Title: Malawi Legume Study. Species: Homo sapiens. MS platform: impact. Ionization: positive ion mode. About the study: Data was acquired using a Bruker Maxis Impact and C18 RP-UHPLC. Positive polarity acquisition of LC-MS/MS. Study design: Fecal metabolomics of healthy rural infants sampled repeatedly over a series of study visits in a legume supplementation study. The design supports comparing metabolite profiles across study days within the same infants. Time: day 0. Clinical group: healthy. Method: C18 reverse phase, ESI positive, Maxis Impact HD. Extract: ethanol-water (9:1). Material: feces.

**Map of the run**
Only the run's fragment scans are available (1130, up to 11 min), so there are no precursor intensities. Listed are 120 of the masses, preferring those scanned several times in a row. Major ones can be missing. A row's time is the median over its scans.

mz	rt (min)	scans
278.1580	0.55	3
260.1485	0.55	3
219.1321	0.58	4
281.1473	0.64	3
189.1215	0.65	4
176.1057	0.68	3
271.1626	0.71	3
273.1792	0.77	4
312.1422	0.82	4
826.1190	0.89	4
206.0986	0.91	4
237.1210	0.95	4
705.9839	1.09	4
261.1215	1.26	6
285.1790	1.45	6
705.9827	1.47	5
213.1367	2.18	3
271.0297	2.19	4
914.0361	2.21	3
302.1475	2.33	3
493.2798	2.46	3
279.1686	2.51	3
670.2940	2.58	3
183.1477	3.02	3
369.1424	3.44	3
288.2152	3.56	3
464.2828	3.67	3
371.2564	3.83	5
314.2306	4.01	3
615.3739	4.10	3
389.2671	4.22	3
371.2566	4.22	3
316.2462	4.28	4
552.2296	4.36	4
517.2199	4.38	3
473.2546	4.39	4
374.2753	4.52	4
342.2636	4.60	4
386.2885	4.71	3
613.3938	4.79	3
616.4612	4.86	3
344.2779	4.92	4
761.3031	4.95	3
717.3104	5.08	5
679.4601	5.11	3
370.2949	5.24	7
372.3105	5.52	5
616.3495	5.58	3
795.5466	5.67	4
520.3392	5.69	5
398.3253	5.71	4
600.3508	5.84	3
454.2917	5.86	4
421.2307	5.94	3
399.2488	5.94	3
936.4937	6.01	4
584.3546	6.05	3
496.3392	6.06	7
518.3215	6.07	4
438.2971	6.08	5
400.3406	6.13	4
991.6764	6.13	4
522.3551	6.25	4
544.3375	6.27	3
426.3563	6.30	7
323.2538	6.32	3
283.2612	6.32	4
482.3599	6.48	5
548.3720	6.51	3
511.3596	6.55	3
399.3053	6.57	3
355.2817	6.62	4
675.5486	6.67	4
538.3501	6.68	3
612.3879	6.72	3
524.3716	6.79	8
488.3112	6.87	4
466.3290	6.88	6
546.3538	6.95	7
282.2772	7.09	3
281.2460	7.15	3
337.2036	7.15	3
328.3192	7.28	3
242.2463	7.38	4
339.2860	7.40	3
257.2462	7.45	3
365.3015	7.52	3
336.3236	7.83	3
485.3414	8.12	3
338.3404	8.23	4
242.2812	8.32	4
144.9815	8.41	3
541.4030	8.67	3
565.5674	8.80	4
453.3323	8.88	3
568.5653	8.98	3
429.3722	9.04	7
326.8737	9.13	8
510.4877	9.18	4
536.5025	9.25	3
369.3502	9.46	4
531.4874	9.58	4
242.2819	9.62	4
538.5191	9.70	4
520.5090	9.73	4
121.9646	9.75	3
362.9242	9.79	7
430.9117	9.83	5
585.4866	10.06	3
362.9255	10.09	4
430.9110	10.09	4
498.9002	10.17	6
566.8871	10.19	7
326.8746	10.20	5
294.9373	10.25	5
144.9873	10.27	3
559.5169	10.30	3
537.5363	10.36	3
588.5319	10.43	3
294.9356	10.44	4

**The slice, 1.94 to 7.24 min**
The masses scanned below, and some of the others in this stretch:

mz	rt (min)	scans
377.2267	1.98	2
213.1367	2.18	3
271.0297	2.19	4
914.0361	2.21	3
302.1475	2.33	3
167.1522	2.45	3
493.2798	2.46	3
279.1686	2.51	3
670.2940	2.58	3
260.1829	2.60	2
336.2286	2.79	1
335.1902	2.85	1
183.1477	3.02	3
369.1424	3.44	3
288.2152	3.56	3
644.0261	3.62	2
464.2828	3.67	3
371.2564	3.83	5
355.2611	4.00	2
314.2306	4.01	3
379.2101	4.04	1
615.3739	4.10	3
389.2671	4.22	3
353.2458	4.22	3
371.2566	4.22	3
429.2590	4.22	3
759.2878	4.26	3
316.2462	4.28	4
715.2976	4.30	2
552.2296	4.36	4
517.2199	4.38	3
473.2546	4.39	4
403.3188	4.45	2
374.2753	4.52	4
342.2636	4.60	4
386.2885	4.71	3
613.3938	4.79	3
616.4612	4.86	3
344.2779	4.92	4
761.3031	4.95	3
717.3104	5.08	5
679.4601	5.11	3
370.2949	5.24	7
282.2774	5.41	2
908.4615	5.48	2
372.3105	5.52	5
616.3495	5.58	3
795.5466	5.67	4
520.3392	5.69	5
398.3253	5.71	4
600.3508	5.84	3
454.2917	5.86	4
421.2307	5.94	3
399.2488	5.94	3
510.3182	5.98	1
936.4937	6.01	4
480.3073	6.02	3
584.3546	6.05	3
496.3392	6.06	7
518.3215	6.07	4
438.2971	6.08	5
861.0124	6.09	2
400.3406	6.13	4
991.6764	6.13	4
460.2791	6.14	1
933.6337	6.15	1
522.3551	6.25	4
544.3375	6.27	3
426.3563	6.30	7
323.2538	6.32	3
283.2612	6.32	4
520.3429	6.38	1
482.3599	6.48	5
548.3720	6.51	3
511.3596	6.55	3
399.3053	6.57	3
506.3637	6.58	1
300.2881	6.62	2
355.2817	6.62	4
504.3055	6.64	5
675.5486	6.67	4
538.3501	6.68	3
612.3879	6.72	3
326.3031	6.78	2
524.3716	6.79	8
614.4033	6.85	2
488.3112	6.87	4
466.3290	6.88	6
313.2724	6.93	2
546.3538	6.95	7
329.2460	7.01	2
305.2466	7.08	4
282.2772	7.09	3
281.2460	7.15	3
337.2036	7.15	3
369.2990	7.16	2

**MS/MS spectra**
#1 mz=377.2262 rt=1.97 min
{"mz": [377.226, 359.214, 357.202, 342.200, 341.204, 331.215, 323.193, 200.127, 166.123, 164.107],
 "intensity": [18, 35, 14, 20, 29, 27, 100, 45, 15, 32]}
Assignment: C17H33N2O7+; most likely C17H32N2O7 as [M+H]+. No structure assigned. This scan alone may not settle the call.
Peak assignments: 164.107: C10H14NO+ | 166.123: C10H16NO+ | 200.127: C10H18NO3+ | 323.193: C17H27N2O4+ (loss of 3 H2O) | 341.204: C17H29N2O5+ (loss of 2 H2O) | 359.214: C17H31N2O6+ (loss of H2O) | 377.226: C17H33N2O7+ precursor

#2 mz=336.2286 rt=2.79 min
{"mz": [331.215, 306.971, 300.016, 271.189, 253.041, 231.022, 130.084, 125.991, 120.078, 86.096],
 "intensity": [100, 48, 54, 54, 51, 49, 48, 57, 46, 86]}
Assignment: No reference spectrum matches. No confident formula. By mass alone: 86.096 C5H12N+.

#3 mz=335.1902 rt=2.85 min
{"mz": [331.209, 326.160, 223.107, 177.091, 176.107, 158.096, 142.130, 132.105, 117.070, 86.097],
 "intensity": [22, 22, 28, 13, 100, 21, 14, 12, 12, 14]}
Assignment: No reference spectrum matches. No confident formula. By mass alone: 158.096 C11H12N+, 117.070 C9H9+, 86.097 C5H12N+.

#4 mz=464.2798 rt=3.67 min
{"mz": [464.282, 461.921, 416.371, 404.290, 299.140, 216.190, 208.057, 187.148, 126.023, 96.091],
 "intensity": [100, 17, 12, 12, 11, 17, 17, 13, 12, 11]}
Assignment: Ion formula probably C26H42NO4S+. This scan alone may not settle the call.

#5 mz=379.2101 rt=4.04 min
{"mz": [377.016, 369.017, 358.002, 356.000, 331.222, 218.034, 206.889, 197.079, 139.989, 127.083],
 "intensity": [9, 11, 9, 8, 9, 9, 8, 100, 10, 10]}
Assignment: [M+H]+ of C21H30O6; best candidate, uncertain: CCCCCCCCCC(=CC1=C(C)C(=O)C(OC)=C(OC)C1=O)C(=O)O. This scan alone may not settle the call.
Structure candidates for C21H30O6 [M+H]+, most likely first: 52% CCCCCCCCCC(=CC1=C(C)C(=O)C(OC)=C(OC)C1=O)C(=O)O | 48% none of these
Peak assignments: 197.079: C10H13O4+

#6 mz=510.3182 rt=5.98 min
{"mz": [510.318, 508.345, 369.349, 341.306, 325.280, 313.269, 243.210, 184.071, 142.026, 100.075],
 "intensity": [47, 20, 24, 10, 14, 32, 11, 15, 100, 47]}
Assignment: Ion formula probably C24H49NO8P+. This scan alone may not settle the call.
Structure candidates for C24H48NO8P [M+H]+, most likely first: 28% CCCCCCCCCCCCCCCC(=O)OCC(O)COP(=O)(O)OCCNC(=O)CC | 72% none of these
Peak assignments: 100.075: C5H10NO+ | 142.026: C2H9NO4P+ | 184.071: C5H15NO4P+ | 243.210: C18H27+ | 341.306: C21H41O3+ | 510.318: C24H49NO8P+ precursor

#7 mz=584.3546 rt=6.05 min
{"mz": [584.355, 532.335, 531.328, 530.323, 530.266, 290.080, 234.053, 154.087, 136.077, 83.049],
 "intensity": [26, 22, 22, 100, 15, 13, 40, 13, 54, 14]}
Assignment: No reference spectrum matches. No confident formula. Neutral losses: 3 H2O to 530.323. By mass alone: 154.087 C8H12NO2+.

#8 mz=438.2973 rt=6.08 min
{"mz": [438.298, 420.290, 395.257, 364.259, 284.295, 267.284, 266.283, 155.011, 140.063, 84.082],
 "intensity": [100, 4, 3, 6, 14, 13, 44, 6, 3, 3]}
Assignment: Tentative: LPE O-16:1 (C21H44NO6P, [M+H]+). The chain is known only by its carbons and double bonds.
Peak assignments: 84.082: C5H10N+ | 266.283: C18H36N+ | 284.295: C18H38NO+ | 364.259: C18H39NO4P+ (loss of C3H6O2) | 438.298: C21H45NO6P+ precursor

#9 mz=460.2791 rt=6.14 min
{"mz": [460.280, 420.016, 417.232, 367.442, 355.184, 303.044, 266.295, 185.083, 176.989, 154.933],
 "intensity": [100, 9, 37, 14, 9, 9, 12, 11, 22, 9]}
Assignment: Appears at about the same time as scan 8, and together they fit one molecule, C21H44NO6P, as [M+H]+ there and [M+Na]+ here. So this ion is probably C21H44NNaO6P+.

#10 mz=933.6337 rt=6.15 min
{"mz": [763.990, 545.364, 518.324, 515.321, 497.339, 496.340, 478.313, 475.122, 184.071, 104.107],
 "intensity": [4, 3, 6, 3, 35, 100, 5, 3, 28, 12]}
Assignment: Ion formula probably C52H90N2O10P+. This scan alone may not settle the call.
Peak assignments: 104.107: C5H14NO+ | 184.071: C5H15NO4P+ | 518.324: C26H49NO7P+

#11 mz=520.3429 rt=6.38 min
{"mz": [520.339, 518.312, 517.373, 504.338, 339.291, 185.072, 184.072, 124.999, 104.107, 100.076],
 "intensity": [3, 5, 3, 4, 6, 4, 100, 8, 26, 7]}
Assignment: C26H51NO7P+; most likely C26H50NO7P as [M+H]+. No structure assigned.
Peak assignments: 100.076: C5H10NO+ | 104.107: C5H14NO+ | 124.999: C2H6O4P+ | 184.072: C5H15NO4P+ | 520.339: C26H51NO7P+ precursor

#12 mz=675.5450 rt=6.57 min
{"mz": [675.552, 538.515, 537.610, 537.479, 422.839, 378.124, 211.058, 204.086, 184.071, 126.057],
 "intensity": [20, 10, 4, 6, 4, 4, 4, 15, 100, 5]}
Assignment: Tentatively the lipid SM 32:1;O2 (C37H75N2O6P, [M+H]+).
Peak assignments: 184.071: C5H15NO4P+ | 538.515: C34H68NO3+

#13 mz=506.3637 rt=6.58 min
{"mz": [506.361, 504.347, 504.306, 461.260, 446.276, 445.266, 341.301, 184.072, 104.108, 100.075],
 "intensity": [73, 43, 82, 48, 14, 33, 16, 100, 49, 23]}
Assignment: The ion is C26H53NO6P+. This scan alone may not settle the call.

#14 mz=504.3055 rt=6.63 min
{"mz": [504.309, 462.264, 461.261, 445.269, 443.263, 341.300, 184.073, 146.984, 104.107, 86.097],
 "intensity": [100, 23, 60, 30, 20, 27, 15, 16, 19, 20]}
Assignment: Tentatively the lipid LPE 18:0 (C23H48NO7P, [M+Na]+).
Peak assignments: 86.097: C5H12N+ | 104.107: C5H14NO+ | 146.984: C4H4O4P+ | 341.300: C21H41O3+ | 461.261: C21H43NaO7P+ (loss of C2H5N) | 504.309: C23H48NNaO7P+ precursor

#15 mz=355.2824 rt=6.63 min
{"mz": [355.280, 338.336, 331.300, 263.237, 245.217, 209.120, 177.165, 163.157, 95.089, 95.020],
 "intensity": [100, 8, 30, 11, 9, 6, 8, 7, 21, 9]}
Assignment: Ion formula probably C21H39O4+.

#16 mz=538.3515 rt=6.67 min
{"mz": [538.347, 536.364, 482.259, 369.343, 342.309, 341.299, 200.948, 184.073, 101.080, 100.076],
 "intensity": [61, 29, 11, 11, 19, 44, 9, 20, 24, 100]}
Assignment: Ion formula probably C26H53NO8P+. This scan alone may not settle the call.
Structure candidates for C26H52NO8P [M+H]+, most likely first: 27% CCCCCCCCCCCCCCCCCC(=O)OCC(O)COP(=O)(O)OCCNC(=O)CC | 73% none of these
Peak assignments: 100.076: C5H10NO+ | 538.347: C26H53NO8P+ precursor

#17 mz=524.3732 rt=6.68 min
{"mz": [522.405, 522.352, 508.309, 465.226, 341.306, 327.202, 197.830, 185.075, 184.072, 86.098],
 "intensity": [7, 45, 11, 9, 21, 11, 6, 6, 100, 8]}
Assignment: Ion formula probably C26H55NO7P+.
Peak assignments: 184.072: C5H15NO4P+ | 341.306: C21H41O3+

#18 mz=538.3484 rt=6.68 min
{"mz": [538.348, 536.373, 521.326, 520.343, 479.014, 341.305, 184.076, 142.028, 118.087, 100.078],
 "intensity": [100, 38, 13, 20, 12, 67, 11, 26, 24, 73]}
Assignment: Ion formula probably C26H53NO8P+. This scan alone may not settle the call.
Structure candidates for C26H52NO8P [M+H]+, most likely first: 27% CCCCCCCCCCCCCCCCCC(=O)OCC(O)COP(=O)(O)OCCNC(=O)CC | 73% none of these
Peak assignments: 118.087: C5H12NO2+ | 184.076: C12H10NO+ | 341.305: C21H41O3+ | 520.343: C26H51NO7P+ (loss of H2O) | 521.326: C26H50O8P+ (loss of NH3) | 538.348: C26H53NO8P+ precursor

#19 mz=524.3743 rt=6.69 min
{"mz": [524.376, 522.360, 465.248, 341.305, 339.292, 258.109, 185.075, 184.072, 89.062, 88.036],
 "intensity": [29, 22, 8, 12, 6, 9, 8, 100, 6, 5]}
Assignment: The ion is C26H55NO7P+. This scan alone may not settle the call.
Peak assignments: 184.072: C5H15NO4P+ | 341.305: C21H41O3+

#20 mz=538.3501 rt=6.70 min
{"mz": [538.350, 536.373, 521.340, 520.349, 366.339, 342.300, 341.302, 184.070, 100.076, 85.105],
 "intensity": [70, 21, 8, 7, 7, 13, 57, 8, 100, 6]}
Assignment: Ion formula probably C26H53NO8P+. This scan alone may not settle the call.
Structure candidates for C26H52NO8P [M+H]+, most likely first: 31% CCCCCCCCCCCCCCCCCC(=O)OCC(O)COP(=O)(O)OCCNC(=O)CC | 69% none of these
Peak assignments: 100.076: C5H10NO+ | 341.302: C21H41O3+ | 342.300: C20H40NO3+ | 538.350: C26H53NO8P+ precursor

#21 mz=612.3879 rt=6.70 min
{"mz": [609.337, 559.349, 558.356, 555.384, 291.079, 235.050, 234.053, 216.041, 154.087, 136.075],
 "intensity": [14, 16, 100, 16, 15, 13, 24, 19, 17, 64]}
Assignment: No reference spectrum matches. Candidate ion formulas, none certain: C29H59NO10P+, score 0.52; C36H54NO7+, score 0.41. The first would be C29H58NO10P as [M+H]+. Assuming C29H59NO10P+: fragments: 235.050 C12H12O3P+, 154.087 C8H12NO2+, 136.075 C8H10NO+. Neutral losses: 3 H2O to 558.356.

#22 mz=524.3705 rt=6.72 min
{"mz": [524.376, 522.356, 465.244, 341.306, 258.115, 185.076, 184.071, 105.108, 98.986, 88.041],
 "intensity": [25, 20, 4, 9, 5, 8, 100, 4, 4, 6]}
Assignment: Ion formula probably C26H55NO7P+.
Peak assignments: 184.071: C5H15NO4P+

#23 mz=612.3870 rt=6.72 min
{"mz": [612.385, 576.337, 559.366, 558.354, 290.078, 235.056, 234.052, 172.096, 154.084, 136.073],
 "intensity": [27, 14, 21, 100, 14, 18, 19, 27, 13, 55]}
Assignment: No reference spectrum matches. Candidate ion formulas, none certain: C36H54NO7+, score 0.13. Neutral losses: 3 H2O to 558.354.

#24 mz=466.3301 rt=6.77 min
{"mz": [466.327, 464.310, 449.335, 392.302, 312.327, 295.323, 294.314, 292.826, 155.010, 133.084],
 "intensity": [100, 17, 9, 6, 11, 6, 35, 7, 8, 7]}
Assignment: The ion is C23H49NO6P+. This scan alone may not settle the call.

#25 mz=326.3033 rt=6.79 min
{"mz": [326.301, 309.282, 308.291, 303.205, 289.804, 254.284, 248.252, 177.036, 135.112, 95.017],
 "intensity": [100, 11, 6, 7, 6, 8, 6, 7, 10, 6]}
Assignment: The ion is C20H40NO2+.

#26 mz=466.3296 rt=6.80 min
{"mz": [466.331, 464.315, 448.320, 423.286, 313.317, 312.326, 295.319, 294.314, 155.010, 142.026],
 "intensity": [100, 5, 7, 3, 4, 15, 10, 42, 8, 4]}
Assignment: C23H49NO6P+; most likely C23H48NO6P as [M+H]+. No structure assigned.
Peak assignments: 142.026: C2H9NO4P+ | 155.010: C3H8O5P+ | 294.314: C20H40N+ | 312.326: C20H42NO+ | 423.286: C21H44O6P+ (loss of C2H5N) | 448.320: C23H47NO5P+ (loss of H2O) | 466.331: C23H49NO6P+ precursor

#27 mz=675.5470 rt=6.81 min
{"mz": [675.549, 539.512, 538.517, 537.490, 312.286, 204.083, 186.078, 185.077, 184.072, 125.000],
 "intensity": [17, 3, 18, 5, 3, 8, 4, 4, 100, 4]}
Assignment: Ion formula probably C37H76N2O6P+. This scan alone may not settle the call.
Peak assignments: 184.072: C5H15NO4P+ | 538.517: C34H68NO3+

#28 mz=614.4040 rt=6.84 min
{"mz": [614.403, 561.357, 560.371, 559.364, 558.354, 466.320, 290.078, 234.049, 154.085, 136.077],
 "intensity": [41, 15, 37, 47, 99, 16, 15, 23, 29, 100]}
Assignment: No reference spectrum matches. No confident formula. Neutral losses: 3 H2O to 560.371.

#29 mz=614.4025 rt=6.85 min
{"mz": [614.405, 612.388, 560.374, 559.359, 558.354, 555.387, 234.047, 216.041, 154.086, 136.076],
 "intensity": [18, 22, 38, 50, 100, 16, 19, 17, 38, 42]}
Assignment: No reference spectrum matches. Candidate ion formulas, none certain: C36H56NO7+, score 0.19. Neutral losses: 3 H2O to 560.374.

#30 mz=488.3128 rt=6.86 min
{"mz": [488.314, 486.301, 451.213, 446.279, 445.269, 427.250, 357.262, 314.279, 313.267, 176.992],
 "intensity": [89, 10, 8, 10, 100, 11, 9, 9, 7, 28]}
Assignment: Appears at about the same time as scan 26, and the two masses fit one molecule, C23H48NO6P, as [M+H]+ there and [M+Na]+ here. Tentatively the lipid LPE O-18:1 (C23H48NO6P, [M+Na]+). This scan alone may not settle the call.
Peak assignments: 445.269: C21H43NaO6P+ (loss of C2H5N) | 488.314: C23H48NNaO6P+ precursor

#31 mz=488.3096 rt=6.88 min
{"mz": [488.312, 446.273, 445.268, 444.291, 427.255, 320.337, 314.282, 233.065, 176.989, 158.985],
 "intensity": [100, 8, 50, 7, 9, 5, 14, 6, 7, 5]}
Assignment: Appears at about the same time as scan 26, and the two masses fit one molecule, C23H48NO6P, as [M+H]+ there and [M+Na]+ here. Tentatively the lipid LPE O-18:1 (C23H48NO6P, [M+Na]+).
Peak assignments: 158.985: C5H4O4P+ | 427.255: C21H41NaO5P+ (loss of C2H7NO) | 445.268: C21H43NaO6P+ (loss of C2H5N) | 488.312: C23H48NNaO6P+ precursor

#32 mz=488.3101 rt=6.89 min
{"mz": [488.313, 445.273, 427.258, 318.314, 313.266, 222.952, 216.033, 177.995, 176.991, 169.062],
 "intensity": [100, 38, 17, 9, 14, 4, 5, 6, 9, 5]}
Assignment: Comes out with scan 26, and together they fit one molecule, C23H48NO6P, as [M+H]+ there and [M+Na]+ here. The ion is then C23H48NNaO6P+.

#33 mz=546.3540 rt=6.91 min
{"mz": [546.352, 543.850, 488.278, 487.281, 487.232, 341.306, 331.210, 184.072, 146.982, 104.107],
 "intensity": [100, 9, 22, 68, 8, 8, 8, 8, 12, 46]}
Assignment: Tentatively the lipid LPC 18:0 (C26H54NO7P, [M+Na]+).
Peak assignments: 104.107: C5H14NO+ | 146.982: C2H5NaO4P+ | 487.281: C23H45NaO7P+ (loss of C3H9N) | 546.352: C26H54NNaO7P+ precursor

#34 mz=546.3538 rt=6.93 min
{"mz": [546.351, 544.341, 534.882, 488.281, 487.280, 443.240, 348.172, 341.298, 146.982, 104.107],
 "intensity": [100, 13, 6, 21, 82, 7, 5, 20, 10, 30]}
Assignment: Tentatively the lipid LPC 18:0 (C26H54NO7P, [M+Na]+).
Peak assignments: 104.107: C5H14NO+ | 487.280: C23H45NaO7P+ (loss of C3H9N) | 546.351: C26H54NNaO7P+ precursor

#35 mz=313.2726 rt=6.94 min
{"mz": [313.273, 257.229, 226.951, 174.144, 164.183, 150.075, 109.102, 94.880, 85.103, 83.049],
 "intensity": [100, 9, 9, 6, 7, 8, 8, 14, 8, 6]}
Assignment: Ion formula probably C19H37O3+. This scan alone may not settle the call.

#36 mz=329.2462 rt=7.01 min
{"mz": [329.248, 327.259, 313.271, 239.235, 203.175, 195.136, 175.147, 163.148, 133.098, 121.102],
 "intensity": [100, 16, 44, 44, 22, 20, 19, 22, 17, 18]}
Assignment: Ion formula probably C22H33O2+.

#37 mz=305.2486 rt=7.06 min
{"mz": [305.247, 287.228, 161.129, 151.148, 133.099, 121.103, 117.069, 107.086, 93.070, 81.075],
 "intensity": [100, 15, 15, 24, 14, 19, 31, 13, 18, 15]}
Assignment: Ion formula probably C20H33O2+.

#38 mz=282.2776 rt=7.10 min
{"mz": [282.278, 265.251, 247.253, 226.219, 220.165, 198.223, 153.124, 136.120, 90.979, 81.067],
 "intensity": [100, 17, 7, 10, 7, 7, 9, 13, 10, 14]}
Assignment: Ion formula probably C18H36NO+.

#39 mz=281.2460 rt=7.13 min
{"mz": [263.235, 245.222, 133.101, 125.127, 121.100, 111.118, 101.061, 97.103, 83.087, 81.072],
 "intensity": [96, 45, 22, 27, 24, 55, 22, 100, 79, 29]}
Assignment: C18H33O2+; most likely C18H32O2 as [M+H]+. No structure assigned.
Peak assignments: 83.087: C6H11+ | 111.118: C8H15+ | 121.100: C9H13+ | 133.101: C10H13+ | 263.235: C18H31O+ (loss of H2O)

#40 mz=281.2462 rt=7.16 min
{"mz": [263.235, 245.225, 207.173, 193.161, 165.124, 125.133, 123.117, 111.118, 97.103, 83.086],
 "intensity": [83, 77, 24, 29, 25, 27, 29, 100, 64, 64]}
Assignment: Tentatively the lipid FA 18:2 (C18H32O2, [M+H]+).
Peak assignments: 83.086: C6H11+ | 111.118: C8H15+ | 123.117: C9H15+ | 125.133: C9H17+ | 207.173: C14H23O+ (loss of C4H10O) | 245.225: C18H29+ (loss of 2 H2O) | 263.235: C18H31O+ (loss of H2O)

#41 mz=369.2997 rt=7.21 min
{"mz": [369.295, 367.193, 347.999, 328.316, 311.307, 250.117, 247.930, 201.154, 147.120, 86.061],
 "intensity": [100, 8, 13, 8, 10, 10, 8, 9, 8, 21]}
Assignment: Ion formula probably C22H41O4+. This scan alone may not settle the call.

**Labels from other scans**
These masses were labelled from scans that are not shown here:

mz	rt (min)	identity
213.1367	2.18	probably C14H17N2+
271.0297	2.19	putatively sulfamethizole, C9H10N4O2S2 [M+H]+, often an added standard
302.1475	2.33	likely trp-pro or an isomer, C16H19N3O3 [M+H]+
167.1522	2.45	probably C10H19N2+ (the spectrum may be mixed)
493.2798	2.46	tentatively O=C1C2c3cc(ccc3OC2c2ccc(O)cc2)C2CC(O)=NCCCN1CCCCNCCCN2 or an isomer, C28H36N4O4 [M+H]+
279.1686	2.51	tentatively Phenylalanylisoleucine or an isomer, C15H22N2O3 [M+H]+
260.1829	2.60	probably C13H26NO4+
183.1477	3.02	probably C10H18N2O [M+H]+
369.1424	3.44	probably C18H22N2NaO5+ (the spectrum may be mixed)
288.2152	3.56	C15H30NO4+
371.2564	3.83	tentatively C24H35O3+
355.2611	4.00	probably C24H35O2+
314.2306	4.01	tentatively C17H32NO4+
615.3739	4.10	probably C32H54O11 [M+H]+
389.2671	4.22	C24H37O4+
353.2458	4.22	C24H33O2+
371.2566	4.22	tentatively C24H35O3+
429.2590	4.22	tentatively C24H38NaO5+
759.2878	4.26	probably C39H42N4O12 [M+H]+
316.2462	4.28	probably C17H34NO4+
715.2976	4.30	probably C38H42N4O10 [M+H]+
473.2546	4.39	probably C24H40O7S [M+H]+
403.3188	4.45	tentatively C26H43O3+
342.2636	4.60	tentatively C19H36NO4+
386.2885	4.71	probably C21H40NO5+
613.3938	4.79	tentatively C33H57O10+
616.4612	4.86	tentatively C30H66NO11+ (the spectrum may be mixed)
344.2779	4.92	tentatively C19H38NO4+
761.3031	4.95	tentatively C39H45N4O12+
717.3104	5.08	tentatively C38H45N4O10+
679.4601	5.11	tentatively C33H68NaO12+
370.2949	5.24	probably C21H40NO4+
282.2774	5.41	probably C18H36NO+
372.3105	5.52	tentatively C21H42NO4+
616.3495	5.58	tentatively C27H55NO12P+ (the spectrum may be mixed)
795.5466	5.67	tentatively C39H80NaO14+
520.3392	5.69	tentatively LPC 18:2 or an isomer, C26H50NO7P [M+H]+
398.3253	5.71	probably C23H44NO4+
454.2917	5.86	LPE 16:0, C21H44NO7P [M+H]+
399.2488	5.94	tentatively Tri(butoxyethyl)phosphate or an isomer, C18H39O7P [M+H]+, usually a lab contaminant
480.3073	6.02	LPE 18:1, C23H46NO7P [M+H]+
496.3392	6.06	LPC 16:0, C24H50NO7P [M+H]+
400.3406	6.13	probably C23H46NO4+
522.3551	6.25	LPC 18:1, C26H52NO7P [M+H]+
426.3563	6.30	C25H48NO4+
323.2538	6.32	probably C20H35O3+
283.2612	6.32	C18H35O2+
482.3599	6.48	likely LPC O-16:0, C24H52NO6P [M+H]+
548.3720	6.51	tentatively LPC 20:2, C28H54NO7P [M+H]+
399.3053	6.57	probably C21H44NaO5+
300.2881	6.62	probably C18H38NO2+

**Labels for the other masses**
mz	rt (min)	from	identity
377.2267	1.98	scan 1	probably C17H32N2O7 [M+H]+
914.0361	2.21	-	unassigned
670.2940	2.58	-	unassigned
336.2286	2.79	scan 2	unassigned
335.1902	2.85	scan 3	unassigned
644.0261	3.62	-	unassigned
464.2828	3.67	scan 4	tentatively C26H42NO4S+
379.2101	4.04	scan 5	tentatively CCCCCCCCCC(=CC1=C(C)C(=O)C(OC)=C(OC)C1=O)C(=O)O, C21H30O6 [M+H]+
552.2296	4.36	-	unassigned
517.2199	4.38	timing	probably [M+2Na-H]+ of the molecule that gives 473.2546 (C24H40O7S)
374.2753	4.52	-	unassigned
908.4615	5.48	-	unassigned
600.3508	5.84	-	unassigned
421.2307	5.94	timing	probably [M+Na]+ of the molecule that gives 399.2488 (tentatively Tri(butoxyethyl)phosphate or an isomer), usually a lab contaminant
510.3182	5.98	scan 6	tentatively C24H49NO8P+
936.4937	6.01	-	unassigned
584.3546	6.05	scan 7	unassigned
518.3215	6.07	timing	probably [M+Na]+ of the molecule that gives 496.3392 (LPC 16:0)
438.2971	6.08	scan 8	tentatively LPE O-16:1 or an isomer, C21H44NO6P [M+H]+
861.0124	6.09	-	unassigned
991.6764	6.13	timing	probably [2M+H]+ of the molecule that gives 496.3392 (LPC 16:0)
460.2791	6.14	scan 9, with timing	probably [M+Na]+ of the molecule that gives 438.2971 (tentatively LPE O-16:1 or an isomer)
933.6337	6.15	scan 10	tentatively C52H90N2O10P+
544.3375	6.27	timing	probably [M+Na]+ of the molecule that gives 522.3551 (LPC 18:1)
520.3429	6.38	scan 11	probably C26H50NO7P [M+H]+
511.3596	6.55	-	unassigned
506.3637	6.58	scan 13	probably C26H53NO6P+
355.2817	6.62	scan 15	tentatively C21H39O4+
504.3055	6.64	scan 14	tentatively LPE 18:0, C23H48NO7P [M+Na]+
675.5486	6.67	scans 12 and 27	tentatively SM 32:1;O2, C37H75N2O6P [M+H]+
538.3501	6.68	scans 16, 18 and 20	tentatively C26H53NO8P+
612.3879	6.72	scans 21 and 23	unassigned
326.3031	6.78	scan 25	probably C20H40NO2+
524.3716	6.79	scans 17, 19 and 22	tentatively C26H55NO7P+
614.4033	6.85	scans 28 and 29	unassigned
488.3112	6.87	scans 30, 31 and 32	tentatively LPE O-18:1, C23H48NO6P [M+Na]+
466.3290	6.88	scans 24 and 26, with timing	probably [M+H]+ of the molecule that gives 488.3112 (tentatively LPE O-18:1)
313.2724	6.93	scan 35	tentatively C19H37O3+
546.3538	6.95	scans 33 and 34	tentatively LPC 18:0, C26H54NO7P [M+Na]+
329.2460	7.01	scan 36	tentatively C22H33O2+
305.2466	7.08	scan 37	tentatively C20H33O2+
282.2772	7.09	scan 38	tentatively C18H36NO+
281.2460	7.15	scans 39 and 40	tentatively FA 18:2, C18H32O2 [M+H]+
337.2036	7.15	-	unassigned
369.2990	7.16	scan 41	tentatively C22H41O4+

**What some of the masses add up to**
- At 4.39 min, 2 masses probably come from one molecule, C24H40O7S: 473.2546 [M+H]+ and 517.2199 [M+2Na-H]+.
- At 5.94 min, 2 masses probably come from one molecule, tentatively Tri(butoxyethyl)phosphate or an isomer (C18H39O7P), usually a lab contaminant: 399.2488 [M+H]+ and 421.2307 [M+Na]+.
- At 6.06 min, 3 masses probably come from one molecule, LPC 16:0 (C24H50NO7P): 496.3392 [M+H]+, 518.3215 [M+Na]+ and 991.6764 [2M+H]+.
- At 6.08 min, 2 masses probably come from one molecule, tentatively LPE O-16:1 or an isomer (C21H44NO6P): 438.2971 [M+H]+ and 460.2791 [M+Na]+.
- At 6.25 min, 2 masses probably come from one molecule, LPC 18:1 (C26H52NO7P): 522.3551 [M+H]+ and 544.3375 [M+Na]+.
- At 6.87 min, 2 masses probably come from one molecule, tentatively LPE O-18:1 (C23H48NO6P): 488.3112 [M+Na]+ and 466.3290 [M+H]+.